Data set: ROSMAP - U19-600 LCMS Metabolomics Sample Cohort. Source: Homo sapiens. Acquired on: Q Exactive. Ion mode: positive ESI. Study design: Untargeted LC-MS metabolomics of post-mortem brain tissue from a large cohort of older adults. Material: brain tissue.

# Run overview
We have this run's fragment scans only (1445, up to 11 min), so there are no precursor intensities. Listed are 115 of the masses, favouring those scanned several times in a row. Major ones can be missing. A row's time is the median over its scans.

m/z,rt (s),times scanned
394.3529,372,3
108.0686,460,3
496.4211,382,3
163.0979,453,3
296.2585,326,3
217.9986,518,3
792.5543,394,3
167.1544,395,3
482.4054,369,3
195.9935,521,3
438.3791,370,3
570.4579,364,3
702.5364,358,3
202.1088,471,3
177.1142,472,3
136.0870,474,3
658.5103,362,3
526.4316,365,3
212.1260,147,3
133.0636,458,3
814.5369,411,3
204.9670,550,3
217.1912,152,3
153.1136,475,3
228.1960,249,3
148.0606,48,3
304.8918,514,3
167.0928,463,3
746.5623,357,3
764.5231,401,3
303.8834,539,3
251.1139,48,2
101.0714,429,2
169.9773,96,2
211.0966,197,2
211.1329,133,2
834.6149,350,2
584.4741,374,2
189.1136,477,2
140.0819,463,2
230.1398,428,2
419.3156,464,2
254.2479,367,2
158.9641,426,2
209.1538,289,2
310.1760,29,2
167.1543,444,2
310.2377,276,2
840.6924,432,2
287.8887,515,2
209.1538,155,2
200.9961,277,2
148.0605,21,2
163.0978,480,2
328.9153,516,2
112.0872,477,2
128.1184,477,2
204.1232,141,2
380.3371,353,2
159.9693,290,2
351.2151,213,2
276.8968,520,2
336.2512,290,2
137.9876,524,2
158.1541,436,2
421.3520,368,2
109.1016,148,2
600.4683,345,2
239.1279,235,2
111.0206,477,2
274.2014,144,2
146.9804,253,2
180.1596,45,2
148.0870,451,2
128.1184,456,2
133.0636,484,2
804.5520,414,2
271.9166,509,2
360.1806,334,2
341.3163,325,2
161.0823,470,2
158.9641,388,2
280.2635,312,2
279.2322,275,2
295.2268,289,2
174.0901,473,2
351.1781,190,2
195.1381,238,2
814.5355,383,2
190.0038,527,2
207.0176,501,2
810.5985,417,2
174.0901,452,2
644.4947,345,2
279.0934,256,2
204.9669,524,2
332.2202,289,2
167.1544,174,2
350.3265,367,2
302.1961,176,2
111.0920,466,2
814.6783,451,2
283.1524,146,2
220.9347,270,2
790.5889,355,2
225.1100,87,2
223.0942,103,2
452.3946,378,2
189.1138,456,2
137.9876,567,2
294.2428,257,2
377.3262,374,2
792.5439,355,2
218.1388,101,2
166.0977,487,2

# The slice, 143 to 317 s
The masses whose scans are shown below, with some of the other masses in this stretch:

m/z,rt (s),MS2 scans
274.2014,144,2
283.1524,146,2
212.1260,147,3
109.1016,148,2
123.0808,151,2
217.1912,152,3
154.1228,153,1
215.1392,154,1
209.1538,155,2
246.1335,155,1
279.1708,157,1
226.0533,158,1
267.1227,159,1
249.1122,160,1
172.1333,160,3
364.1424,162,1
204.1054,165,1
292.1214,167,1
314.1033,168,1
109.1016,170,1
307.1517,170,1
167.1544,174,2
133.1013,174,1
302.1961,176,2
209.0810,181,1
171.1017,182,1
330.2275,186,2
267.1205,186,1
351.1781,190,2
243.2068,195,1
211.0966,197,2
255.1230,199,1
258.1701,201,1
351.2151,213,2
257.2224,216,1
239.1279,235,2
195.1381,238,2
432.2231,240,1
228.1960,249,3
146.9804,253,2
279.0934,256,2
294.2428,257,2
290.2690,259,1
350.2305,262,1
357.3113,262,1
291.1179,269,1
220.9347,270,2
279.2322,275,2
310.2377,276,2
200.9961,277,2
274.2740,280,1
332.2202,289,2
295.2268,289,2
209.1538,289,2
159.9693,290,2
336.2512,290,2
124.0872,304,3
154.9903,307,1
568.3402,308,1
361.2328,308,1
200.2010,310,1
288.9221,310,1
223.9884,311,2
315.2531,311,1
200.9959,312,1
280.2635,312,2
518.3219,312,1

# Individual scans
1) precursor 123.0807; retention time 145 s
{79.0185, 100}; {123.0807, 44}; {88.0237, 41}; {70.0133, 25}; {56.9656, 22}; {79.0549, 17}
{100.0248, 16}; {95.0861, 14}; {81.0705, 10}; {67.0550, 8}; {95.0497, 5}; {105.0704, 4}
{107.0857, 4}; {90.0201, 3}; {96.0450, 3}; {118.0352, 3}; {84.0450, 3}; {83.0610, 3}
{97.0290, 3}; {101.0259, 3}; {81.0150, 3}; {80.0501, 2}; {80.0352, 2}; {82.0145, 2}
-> C8H11O+; most likely C8H10O as [M+H]+. No structure assigned. (p = 0.98).
Fragment ions: 123.0807 = precursor; 95.0861 = C7H11+ loss of CO; 95.0497 = C6H7O+ loss of C2H4; 81.0705 = C6H9+ loss of C2H2O; 79.0549 = C6H7+ loss of C2H4O; 79.0185 = C5H3O+ loss of C3H8; 67.0550 = C5H7+ loss of C3H4O

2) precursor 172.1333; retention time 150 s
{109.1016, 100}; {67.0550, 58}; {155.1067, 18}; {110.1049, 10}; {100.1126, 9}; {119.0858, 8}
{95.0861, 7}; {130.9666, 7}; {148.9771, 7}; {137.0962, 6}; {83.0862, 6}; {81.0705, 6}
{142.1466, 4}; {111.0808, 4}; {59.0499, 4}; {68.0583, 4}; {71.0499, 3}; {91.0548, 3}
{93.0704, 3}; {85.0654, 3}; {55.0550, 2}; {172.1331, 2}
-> C9H18NO2+; most likely C9H14O2 as [M+NH4]+. No structure assigned. (p = 0.95).
Fragment ions: 172.1331 = precursor; 155.1067 = C9H15O2+ loss of NH3; 137.0962 = C9H13O+ loss of H2O + NH3; 119.0858 = C9H11+ loss of 2 H2O + NH3; 109.1016 = C8H13+ loss of CH5NO2; 95.0861 = C7H11+ loss of C2H7NO2; 83.0862 = C6H11+ loss of C3H7NO2; 81.0705 = C6H9+ loss of C3H9NO2; 67.0550 = C5H7+

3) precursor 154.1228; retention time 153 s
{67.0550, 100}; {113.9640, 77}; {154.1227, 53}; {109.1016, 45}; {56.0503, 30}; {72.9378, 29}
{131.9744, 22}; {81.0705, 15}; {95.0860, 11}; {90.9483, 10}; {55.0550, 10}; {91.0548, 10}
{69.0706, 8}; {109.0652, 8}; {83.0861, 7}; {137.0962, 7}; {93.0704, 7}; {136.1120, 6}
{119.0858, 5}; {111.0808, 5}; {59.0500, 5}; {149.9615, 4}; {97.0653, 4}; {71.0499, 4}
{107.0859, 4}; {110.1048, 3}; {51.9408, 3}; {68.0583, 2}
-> Composition C9H16NO+; not identified further. (p = 0.99).
Fragment ions: 154.1227 = precursor; 137.0962 = C9H13O+ loss of NH3; 136.1120 = C9H14N+ loss of H2O; 119.0858 = C9H11+ loss of H2O + NH3; 111.0808 = C7H11O+ loss of C2H5N; 109.1016 = C8H13+ loss of CH3NO; 109.0652 = C7H9O+ loss of C2H7N; 97.0653 = C6H9O+ loss of C3H7N; 95.0860 = C7H11+ loss of C2H5NO; 93.0704 = C7H9+ loss of C2H7NO; 91.0548 = C7H7+; 83.0861 = C6H11+ loss of C3H5NO; 81.0705 = C6H9+ loss of C3H7NO; 69.0706 = C5H9+ loss of C4H7NO; 67.0550 = C5H7+ loss of C4H9NO; 59.0500 = C3H7O+ loss of C6H9N; 56.0503 = C3H6N+ loss of C6H10O; 55.0550 = C4H7+ loss of C5H9NO

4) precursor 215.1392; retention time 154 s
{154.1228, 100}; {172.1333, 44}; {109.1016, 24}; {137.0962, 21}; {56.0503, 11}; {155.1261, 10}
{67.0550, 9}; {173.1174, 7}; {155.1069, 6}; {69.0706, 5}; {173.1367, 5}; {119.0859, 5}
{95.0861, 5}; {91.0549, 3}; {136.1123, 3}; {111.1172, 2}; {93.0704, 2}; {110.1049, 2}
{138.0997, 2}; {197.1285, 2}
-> Composition C10H19N2O3+; not identified further. (p = 1.00).
Fragment ions: 173.1174 = C9H17O3+ loss of CH2N2; 172.1333 = C9H18NO2+ loss of HNCO; 155.1069 = C9H15O2+ loss of CH4N2O; 154.1228 = C9H16NO+ loss of CH3NO2; 137.0962 = C9H13O+ loss of CH6N2O2; 119.0859 = C9H11+; 109.1016 = C8H13+; 95.0861 = C7H11+; 69.0706 = C5H9+; 67.0550 = C5H7+; 56.0503 = C3H6N+

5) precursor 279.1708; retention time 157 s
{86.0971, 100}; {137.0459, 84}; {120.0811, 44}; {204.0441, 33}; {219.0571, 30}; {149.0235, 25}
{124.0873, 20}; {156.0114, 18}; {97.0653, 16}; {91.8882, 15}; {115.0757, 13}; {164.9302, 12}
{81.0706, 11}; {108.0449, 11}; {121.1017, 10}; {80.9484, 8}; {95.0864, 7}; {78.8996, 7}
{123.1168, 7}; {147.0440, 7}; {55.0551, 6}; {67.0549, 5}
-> C15H23N2O3+; most likely C15H22N2O3 as [M+H]+. No structure assigned. (p = 0.94). Class: Carboxylic acids and derivatives.
Fragment ions: 149.0235 = C8H5O3+; 147.0440 = C9H7O2+; 123.1168 = C9H15+; 121.1017 = C9H13+; 120.0811 = C8H10N+; 115.0757 = C6H11O2+; 108.0449 = C6H6NO+; 97.0653 = C6H9O+; 95.0864 = C7H11+; 86.0971 = C5H12N+; 81.0706 = C6H9+; 67.0549 = C5H7+; 55.0551 = C4H7+
Structure candidates for C15H22N2O3 [M+H]+, most likely first: H-Ile-Phe, CCC(C)C(N)C(=O)NC(Cc1ccccc1)C(=O)O (0.21); H-Leu-Phe-OH, CC(C)CC(N)C(=O)NC(Cc1ccccc1)C(=O)O (0.08); other (0.71)

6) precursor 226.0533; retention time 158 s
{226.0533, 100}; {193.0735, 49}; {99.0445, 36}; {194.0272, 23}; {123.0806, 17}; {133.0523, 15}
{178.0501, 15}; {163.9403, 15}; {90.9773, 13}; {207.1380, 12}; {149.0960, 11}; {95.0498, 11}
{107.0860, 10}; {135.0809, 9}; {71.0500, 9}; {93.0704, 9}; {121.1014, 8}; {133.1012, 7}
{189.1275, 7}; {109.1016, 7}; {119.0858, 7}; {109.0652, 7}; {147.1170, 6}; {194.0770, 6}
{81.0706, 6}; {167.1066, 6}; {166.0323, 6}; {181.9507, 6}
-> Level 4: C10H11NO3S | [M+H]+.
Fragment ions: 226.0533 = precursor; 194.0272 = C9H8NO2S+ loss of CH4O; 193.0735 = C10H11NO3+•; 178.0501 = C9H8NO3+ loss of CH4S; 166.0323 = C8H8NOS+ loss of C2H4O2; 135.0809 = C9H11O+ loss of CHNO2S; 133.0523 = C8H7NO+•; 123.0806 = C8H11O+; 119.0858 = C9H11+; 109.0652 = C7H9O+; 107.0860 = C8H11+; 99.0445 = C5H7O2+; 95.0498 = C6H7O+; 93.0704 = C7H9+; 81.0706 = C6H9+; 71.0500 = C4H7O+

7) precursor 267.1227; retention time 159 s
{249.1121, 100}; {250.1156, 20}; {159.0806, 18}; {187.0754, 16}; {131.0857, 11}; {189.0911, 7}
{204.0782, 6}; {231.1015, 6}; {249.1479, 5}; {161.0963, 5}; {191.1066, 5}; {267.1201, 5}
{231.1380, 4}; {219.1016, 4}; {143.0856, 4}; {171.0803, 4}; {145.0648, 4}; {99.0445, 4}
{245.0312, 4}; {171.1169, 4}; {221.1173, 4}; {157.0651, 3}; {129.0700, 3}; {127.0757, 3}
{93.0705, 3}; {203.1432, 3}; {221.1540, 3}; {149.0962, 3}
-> C14H19O5+; most likely C14H18O5 as [M+H]+. No structure assigned. (p = 0.93).
Fragment ions: 249.1121 = C14H17O4+ loss of H2O; 231.1015 = C14H15O3+ loss of 2 H2O; 219.1016 = C13H15O3+ loss of CH4O2; 191.1066 = C12H15O2+ loss of C2H4O3; 189.0911 = C12H13O2+ loss of C2H6O3; 187.0754 = C12H11O2+; 161.0963 = C11H13O+; 159.0806 = C11H11O+; 143.0856 = C11H11+; 131.0857 = C10H11+

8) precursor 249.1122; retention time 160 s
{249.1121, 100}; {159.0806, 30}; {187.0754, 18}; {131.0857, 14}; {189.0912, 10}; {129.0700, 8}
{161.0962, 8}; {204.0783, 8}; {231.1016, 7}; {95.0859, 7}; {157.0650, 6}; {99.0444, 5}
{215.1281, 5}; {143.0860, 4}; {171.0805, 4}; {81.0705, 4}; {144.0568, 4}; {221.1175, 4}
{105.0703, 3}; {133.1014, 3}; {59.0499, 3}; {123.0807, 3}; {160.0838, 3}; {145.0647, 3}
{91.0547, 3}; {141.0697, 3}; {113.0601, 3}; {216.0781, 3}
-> Elutes with scan 7, and together they fit one molecule, C14H18O5, as [M+H]+ there and [M+H-H2O]+ here. The ion is then C14H17O4+.
Fragment ions: 249.1121 = precursor; 231.1016 = C14H15O3+ loss of H2O; 221.1175 = C13H17O3+ loss of CO; 204.0783 = C12H12O3+•; 189.0912 = C12H13O2+ loss of C2H4O2; 187.0754 = C12H11O2+ loss of C2H6O2; 171.0805 = C12H11O+ loss of C2H6O3; 161.0962 = C11H13O+ loss of C3H4O3; 159.0806 = C11H11O+ loss of C3H6O3; 157.0650 = C11H9O+ loss of C3H8O3; 145.0647 = C10H9O+; 144.0568 = C10H8O+•; 143.0860 = C11H11+; 141.0697 = C11H9+; 133.1014 = C10H13+; 131.0857 = C10H11+; 129.0700 = C10H9+; 123.0807 = C8H11O+; 113.0601 = C6H9O2+; 105.0703 = C8H9+; 99.0444 = C5H7O2+; 95.0859 = C7H11+; 91.0547 = C7H7+; 81.0705 = C6H9+; 59.0499 = C3H7O+

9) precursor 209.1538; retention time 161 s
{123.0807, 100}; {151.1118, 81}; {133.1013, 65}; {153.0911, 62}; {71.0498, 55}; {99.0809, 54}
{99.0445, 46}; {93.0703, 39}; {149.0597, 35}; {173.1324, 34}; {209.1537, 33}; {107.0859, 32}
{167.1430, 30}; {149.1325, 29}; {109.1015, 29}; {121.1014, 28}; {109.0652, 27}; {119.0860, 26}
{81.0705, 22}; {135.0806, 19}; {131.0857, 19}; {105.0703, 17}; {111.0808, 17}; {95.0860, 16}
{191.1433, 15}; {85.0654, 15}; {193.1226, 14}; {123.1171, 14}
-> Composition C13H21O2+; not identified further. (p = 1.00).
Fragment ions: 209.1537 = precursor; 193.1226 = C12H17O2+ loss of CH4; 191.1433 = C13H19O+ loss of H2O; 173.1324 = C13H17+ loss of 2 H2O; 167.1430 = C11H19O+ loss of C2H2O; 153.0911 = C9H13O2+ loss of C4H8; 151.1118 = C10H15O+ loss of C3H6O; 149.1325 = C11H17+ loss of C2H4O2; 135.0806 = C9H11O+ loss of C4H10O; 133.1013 = C10H13+ loss of C3H8O2; 131.0857 = C10H11+; 123.1171 = C9H15+ loss of C4H6O2; 123.0807 = C8H11O+ loss of C5H10O; 121.1014 = C9H13+ loss of C4H8O2; 119.0860 = C9H11+ loss of C4H10O2; 111.0808 = C7H11O+ loss of C6H10O; 109.1015 = C8H13+; 109.0652 = C7H9O+; 107.0859 = C8H11+; 105.0703 = C8H9+; 99.0809 = C6H11O+; 99.0445 = C5H7O2+; 95.0860 = C7H11+; 93.0703 = C7H9+; 85.0654 = C5H9O+; 81.0705 = C6H9+; 71.0498 = C4H7O+

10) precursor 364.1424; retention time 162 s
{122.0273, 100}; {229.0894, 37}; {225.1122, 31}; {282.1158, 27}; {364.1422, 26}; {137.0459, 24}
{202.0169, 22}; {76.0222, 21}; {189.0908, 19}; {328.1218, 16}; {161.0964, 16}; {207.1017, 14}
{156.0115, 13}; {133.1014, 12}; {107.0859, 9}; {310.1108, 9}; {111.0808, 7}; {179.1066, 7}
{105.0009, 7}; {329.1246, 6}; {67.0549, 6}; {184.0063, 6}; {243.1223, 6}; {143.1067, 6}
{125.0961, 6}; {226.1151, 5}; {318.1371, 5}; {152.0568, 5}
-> C15H26NO7S+; most likely C15H25NO7S as [M+H]+. No structure assigned. (p = 0.95).
Fragment ions: 364.1422 = precursor; 328.1218 = C15H22NO5S+ loss of 2 H2O; 318.1371 = C14H24NO5S+ loss of CH2O2; 310.1108 = C15H20NO4S+ loss of 3 H2O; 282.1158 = C14H20NO3S+; 229.0894 = C11H17O3S+; 225.1122 = C12H17O4+; 207.1017 = C12H15O3+; 202.0169 = C7H8NO4S+; 189.0908 = C12H13O2+; 184.0063 = C7H6NO3S+; 179.1066 = C11H15O2+; 161.0964 = C11H13O+; 156.0115 = C6H6NO2S+; 143.1067 = C8H15O2+; 133.1014 = C10H13+; 125.0961 = C8H13O+; 122.0273 = C3H8NO2S+; 111.0808 = C7H11O+; 107.0859 = C8H11+; 105.0009 = C3H5O2S+; 76.0222 = C2H6NS+; 67.0549 = C5H7+

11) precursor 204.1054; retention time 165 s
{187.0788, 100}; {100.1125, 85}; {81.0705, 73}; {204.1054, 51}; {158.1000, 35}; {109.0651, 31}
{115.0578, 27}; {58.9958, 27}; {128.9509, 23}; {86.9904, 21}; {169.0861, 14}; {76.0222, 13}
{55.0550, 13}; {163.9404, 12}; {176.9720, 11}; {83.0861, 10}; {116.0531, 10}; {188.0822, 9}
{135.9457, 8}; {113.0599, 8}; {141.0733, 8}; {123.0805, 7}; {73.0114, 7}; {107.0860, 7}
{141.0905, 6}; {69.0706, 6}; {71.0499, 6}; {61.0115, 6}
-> C9H18NO2S+; most likely C9H17NO2S as [M+H]+. No structure assigned. (p = 0.95). Class: Carboxylic acids and derivatives.
Fragment ions: 204.1054 = precursor; 187.0788 = C9H15O2S+ loss of NH3; 158.1000 = C8H16NS+ loss of CH2O2; 141.0905 = C8H13O2+ loss of CH5NS; 141.0733 = C8H13S+ loss of CH5NO2; 123.0805 = C8H11O+; 116.0531 = C5H10NS+ loss of C4H8O2; 115.0578 = C6H11S+ loss of C3H7NO2; 113.0599 = C6H9O2+ loss of C3H9NS; 109.0651 = C7H9O+; 107.0860 = C8H11+; 100.1125 = C6H14N+; 86.9904 = C3H3OS+; 83.0861 = C6H11+; 81.0705 = C6H9+; 76.0222 = C2H6NS+; 73.0114 = C3H5S+; 71.0499 = C4H7O+; 69.0706 = C5H9+; 61.0115 = C2H5S+; 58.9958 = C2H3S+; 55.0550 = C4H7+
Structure candidates for C9H17NO2S [M+H]+, most likely first: 2-pentyl-1,3-thiazolidine-4-carboxylic acid, CCCCCC1NC(C(=O)O)CS1 (0.27); 2-pentan-2-yl-1,3-thiazolidine-4-carboxylic acid, CCCC(C)C1NC(C(=O)O)CS1 (0.12); CC(C)CCC1NC(C(=O)O)CS1 (in silico) (0.04); CCC(C)CC1NC(C(=O)O)CS1 (in silico) (0.03); other (0.54)

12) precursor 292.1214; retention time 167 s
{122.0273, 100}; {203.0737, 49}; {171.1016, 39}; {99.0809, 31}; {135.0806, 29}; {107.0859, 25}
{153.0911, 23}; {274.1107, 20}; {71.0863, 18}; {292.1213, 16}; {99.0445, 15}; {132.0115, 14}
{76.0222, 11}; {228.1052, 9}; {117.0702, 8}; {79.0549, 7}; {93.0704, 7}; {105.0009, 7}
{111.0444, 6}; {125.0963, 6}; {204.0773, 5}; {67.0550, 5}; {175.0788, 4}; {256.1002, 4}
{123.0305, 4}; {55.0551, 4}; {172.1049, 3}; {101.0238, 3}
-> C12H22NO5S+; most likely C12H21NO5S as [M+H]+. No structure assigned. (p = 0.99). Class: Carboxylic acids and derivatives.
Fragment ions: 292.1213 = precursor; 274.1107 = C12H20NO4S+ loss of H2O; 228.1052 = C11H18NO2S+ loss of CH2O2 + H2O; 203.0737 = C9H15O3S+ loss of C3H7NO2; 171.1016 = C9H15O3+; 153.0911 = C9H13O2+; 135.0806 = C9H11O+; 132.0115 = C4H6NO2S+; 125.0963 = C8H13O+; 122.0273 = C3H8NO2S+; 117.0702 = C9H9+; 111.0444 = C6H7O2+; 107.0859 = C8H11+; 105.0009 = C3H5O2S+; 99.0809 = C6H11O+; 99.0445 = C5H7O2+; 93.0704 = C7H9+; 79.0549 = C6H7+; 76.0222 = C2H6NS+; 71.0863 = C5H11+; 67.0550 = C5H7+

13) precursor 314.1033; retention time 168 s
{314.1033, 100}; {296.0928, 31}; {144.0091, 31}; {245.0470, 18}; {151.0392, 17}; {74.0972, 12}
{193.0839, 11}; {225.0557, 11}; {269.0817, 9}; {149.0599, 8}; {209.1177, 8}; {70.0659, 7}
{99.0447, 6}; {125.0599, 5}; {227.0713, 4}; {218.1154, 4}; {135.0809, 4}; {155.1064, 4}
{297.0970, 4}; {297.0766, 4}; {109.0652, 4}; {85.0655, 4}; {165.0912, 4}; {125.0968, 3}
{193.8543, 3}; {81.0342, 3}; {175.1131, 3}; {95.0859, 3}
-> Appears at about the same time as scan 12, and together they fit one molecule, C12H21NO5S, as [M+H]+ there and [M+Na]+ here. The ion is then C12H21NNaO5S+.
Fragment ions: 314.1033 = precursor; 296.0928 = C12H19NNaO4S+ loss of H2O; 269.0817 = C11H18NaO4S+ loss of CH3NO; 245.0470 = C8H14NaO5S+ loss of C4H7N; 227.0713 = C9H16NaO3S+ loss of C3H5NO2; 225.0557 = C9H14NaO3S+ loss of C3H7NO2; 218.1154 = C11H17NNaO2+ loss of CH4O3S; 209.1177 = C12H17O3+; 193.0839 = C9H14NaO3+; 165.0912 = C10H13O2+; 155.1064 = C9H15O2+; 151.0392 = C8H7O3+; 149.0599 = C9H9O2+; 135.0809 = C9H11O+; 125.0968 = C8H13O+; 125.0599 = C7H9O2+; 109.0652 = C7H9O+; 99.0447 = C5H7O2+; 95.0859 = C7H11+; 85.0655 = C5H9O+; 81.0342 = C5H5O+; 74.0972 = C4H12N+; 70.0659 = C4H8N+

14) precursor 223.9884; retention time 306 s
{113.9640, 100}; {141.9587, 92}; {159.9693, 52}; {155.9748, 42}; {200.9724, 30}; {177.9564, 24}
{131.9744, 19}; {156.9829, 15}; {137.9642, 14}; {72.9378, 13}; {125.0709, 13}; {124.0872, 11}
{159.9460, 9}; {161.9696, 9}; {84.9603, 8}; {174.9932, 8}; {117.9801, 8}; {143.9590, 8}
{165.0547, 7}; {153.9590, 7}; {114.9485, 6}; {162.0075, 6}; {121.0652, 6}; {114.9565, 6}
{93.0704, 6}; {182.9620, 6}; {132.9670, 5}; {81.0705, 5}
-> Likely inorganic or metal-containing ion. (p = 0.80)

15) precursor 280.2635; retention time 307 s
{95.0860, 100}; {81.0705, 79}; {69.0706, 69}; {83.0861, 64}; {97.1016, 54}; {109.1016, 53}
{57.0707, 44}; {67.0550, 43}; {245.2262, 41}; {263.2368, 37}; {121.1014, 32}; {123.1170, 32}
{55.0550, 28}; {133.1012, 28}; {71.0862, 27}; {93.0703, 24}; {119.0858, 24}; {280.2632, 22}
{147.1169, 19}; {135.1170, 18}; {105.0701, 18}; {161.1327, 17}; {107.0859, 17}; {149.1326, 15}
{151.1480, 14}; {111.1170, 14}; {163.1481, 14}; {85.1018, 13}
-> A weak lead: FA 18:2 amide, C18H33NO, [M+H]+. (p = 0.66).
Fragment ions: 280.2632 = precursor; 263.2368 = C18H31O+ loss of NH3; 245.2262 = C18H29+ loss of H2O + NH3; 163.1481 = C12H19+; 151.1480 = C11H19+; 149.1326 = C11H17+; 147.1169 = C11H15+; 135.1170 = C10H15+; 133.1012 = C10H13+; 123.1170 = C9H15+; 121.1014 = C9H13+; 119.0858 = C9H11+; 111.1170 = C8H15+; 109.1016 = C8H13+; 107.0859 = C8H11+; 105.0701 = C8H9+; 97.1016 = C7H13+; 95.0860 = C7H11+; 93.0703 = C7H9+; 85.1018 = C6H13+; 83.0861 = C6H11+; 81.0705 = C6H9+; 71.0862 = C5H11+; 69.0706 = C5H9+; 67.0550 = C5H7+; 57.0707 = C4H9+; 55.0550 = C4H7+

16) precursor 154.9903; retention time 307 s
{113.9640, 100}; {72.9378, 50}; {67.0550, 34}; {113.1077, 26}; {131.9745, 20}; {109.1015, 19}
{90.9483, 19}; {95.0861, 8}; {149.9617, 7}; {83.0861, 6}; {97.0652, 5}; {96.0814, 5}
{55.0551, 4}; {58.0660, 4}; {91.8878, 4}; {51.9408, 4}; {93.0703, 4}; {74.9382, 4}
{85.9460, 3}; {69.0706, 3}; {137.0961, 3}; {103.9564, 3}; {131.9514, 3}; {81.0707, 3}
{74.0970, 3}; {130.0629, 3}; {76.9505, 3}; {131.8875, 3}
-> Likely iron adduct ion: FeC4H7N2O+. (p = 0.94)

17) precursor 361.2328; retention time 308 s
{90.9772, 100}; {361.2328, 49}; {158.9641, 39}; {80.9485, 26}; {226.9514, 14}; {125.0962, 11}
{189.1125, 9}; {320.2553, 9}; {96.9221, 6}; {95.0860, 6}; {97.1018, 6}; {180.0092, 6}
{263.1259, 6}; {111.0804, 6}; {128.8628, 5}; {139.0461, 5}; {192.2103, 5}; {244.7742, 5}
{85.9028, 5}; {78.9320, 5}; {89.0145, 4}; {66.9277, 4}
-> Low-mass fragments fit 125.0962 C8H13O+, 111.0804 C7H11O+, 97.1018 C7H13+, 95.0860 C7H11+. No confident formula. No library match.

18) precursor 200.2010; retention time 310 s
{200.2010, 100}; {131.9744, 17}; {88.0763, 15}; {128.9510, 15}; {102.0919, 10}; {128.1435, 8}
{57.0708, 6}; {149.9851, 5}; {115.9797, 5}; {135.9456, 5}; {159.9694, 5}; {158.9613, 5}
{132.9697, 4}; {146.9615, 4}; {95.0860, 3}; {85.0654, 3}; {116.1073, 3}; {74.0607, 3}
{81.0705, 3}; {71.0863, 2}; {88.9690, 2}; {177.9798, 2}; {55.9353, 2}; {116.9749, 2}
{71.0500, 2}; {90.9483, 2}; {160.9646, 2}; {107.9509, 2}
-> C12H26NO+; most likely C12H25NO as [M+H]+. No structure assigned.

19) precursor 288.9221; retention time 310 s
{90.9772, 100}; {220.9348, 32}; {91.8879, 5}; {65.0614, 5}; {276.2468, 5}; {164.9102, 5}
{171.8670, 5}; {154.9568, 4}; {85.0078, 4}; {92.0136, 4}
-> Likely inorganic or metal-containing ion. (p = 0.80)

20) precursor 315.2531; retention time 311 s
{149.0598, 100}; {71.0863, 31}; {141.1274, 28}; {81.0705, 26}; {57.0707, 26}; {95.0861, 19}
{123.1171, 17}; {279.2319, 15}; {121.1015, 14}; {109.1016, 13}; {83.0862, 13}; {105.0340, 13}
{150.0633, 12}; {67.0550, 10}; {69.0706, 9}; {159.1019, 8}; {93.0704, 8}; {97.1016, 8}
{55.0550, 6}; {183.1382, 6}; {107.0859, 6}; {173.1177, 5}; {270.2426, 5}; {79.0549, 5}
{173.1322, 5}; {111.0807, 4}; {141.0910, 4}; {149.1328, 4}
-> Composition C18H35O4+; not identified further. (p = 0.98).
Fragment ions: 279.2319 = C18H31O2+ loss of 2 H2O; 183.1382 = C11H19O2+; 173.1322 = C13H17+; 173.1177 = C9H17O3+; 159.1019 = C8H15O3+; 149.1328 = C11H17+; 141.1274 = C9H17O+; 141.0910 = C8H13O2+; 123.1171 = C9H15+; 121.1015 = C9H13+; 111.0807 = C7H11O+; 109.1016 = C8H13+; 107.0859 = C8H11+; 105.0340 = C7H5O+; 97.1016 = C7H13+; 95.0861 = C7H11+; 93.0704 = C7H9+; 83.0862 = C6H11+; 81.0705 = C6H9+; 79.0549 = C6H7+; 71.0863 = C5H11+; 69.0706 = C5H9+; 67.0550 = C5H7+; 57.0707 = C4H9+; 55.0550 = C4H7+

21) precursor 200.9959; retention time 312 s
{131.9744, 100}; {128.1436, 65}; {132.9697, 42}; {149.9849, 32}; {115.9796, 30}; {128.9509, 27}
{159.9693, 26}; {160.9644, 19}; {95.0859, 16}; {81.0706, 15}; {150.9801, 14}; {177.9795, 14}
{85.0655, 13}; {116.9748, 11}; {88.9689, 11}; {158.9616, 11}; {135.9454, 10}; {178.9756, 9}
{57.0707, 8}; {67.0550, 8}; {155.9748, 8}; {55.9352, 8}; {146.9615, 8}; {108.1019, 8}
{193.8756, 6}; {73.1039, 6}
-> Likely inorganic or metal-containing ion. (p = 0.80)

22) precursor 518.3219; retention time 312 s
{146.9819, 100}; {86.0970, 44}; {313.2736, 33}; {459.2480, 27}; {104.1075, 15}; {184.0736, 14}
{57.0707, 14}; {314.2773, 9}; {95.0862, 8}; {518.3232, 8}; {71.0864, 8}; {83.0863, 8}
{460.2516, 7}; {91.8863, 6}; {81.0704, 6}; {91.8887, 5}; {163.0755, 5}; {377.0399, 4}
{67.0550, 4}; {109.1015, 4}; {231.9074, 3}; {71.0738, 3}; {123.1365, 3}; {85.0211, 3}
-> Probably LPC 16:0, C24H50NO7P, as [M+Na]+. (p = 0.70).
Fragment ions: 518.3232 = precursor; 163.0755 = C10H11O2+; 146.9819 = C2H5NaO4P+; 104.1075 = C5H14NO+; 95.0862 = C7H11+; 86.0970 = C5H12N+; 83.0863 = C6H11+; 81.0704 = C6H9+; 71.0864 = C5H11+; 57.0707 = C4H9+

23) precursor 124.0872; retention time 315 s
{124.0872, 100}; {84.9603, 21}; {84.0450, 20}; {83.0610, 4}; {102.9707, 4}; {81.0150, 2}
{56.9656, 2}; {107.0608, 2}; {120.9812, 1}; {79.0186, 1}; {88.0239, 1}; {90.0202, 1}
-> Ion formula probably C6H10N3+. This scan alone may not settle the call.

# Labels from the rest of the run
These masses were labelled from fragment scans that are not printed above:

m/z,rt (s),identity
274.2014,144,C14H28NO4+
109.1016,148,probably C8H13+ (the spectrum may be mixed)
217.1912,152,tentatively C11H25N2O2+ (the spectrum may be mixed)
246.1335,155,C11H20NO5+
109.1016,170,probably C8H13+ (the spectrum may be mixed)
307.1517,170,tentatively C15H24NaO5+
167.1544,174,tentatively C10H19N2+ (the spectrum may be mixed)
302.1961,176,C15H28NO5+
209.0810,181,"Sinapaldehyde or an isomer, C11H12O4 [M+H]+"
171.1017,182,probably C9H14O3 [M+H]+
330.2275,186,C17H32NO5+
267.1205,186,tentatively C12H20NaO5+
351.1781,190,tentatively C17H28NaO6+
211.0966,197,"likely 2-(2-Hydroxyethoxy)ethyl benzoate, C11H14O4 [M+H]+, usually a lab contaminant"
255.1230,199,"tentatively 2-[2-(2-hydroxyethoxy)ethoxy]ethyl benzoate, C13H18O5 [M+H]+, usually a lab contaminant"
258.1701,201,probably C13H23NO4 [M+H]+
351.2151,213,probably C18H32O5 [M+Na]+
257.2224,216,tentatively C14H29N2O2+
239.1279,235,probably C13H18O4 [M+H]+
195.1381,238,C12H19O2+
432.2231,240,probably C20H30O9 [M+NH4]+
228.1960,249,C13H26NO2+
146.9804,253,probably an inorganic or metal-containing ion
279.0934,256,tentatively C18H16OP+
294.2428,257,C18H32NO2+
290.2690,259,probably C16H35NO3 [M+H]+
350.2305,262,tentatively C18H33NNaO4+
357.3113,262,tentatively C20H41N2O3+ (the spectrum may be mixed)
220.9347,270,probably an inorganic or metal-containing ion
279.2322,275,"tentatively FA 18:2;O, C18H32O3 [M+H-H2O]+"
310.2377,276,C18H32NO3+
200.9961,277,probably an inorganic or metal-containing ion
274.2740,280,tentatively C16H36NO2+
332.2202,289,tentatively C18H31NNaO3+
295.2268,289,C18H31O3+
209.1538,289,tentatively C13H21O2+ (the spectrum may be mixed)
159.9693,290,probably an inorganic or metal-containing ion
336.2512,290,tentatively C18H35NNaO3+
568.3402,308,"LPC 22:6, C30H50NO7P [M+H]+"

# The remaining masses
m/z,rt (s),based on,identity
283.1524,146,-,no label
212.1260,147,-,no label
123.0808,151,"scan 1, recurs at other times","probably C8H10O [M+H]+ (perhaps background, or a peak's tail)"
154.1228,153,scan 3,C9H16NO+
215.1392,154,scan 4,C10H19N2O3+
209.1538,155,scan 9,C13H21O2+
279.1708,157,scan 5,probably C15H22N2O3 [M+H]+
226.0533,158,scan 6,probably C10H11NO3S [M+H]+
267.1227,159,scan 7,probably C14H18O5 [M+H]+
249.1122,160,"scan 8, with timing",probably [M+H-H2O]+ of the molecule that gives 267.1227 (C14H18O5)
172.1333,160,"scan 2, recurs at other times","probably C9H14O2 [M+NH4]+ (perhaps background, or a peak's tail)"
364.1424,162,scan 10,probably C15H25NO7S [M+H]+
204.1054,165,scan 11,probably C9H17NO2S [M+H]+
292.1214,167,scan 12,probably C12H21NO5S [M+H]+
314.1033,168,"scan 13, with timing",probably [M+Na]+ of the molecule that gives 292.1214 (C12H21NO5S)
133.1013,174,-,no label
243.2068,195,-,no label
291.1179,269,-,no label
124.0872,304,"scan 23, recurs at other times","tentatively C6H10N3+ (perhaps background, or a peak's tail)"
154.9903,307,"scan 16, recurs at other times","probably an iron adduct ion (perhaps background, or a peak's tail)"
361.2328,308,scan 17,no label
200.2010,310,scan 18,probably C12H25NO [M+H]+
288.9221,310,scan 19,probably an inorganic or metal-containing ion
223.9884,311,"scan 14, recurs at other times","probably an inorganic or metal-containing ion (perhaps background, or a peak's tail)"
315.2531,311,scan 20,C18H35O4+
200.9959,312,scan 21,probably an inorganic or metal-containing ion
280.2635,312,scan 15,"tentatively FA 18:2 amide, C18H33NO [M+H]+"
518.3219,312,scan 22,"likely LPC 16:0, C24H50NO7P [M+Na]+"

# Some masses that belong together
- At 159 s, 2 masses probably come from one molecule, C14H18O5: 267.1227 [M+H]+ and 249.1122 [M+H-H2O]+.
- At 167 s, 2 masses probably come from one molecule, C12H21NO5S: 292.1214 [M+H]+ and 314.1033 [M+Na]+.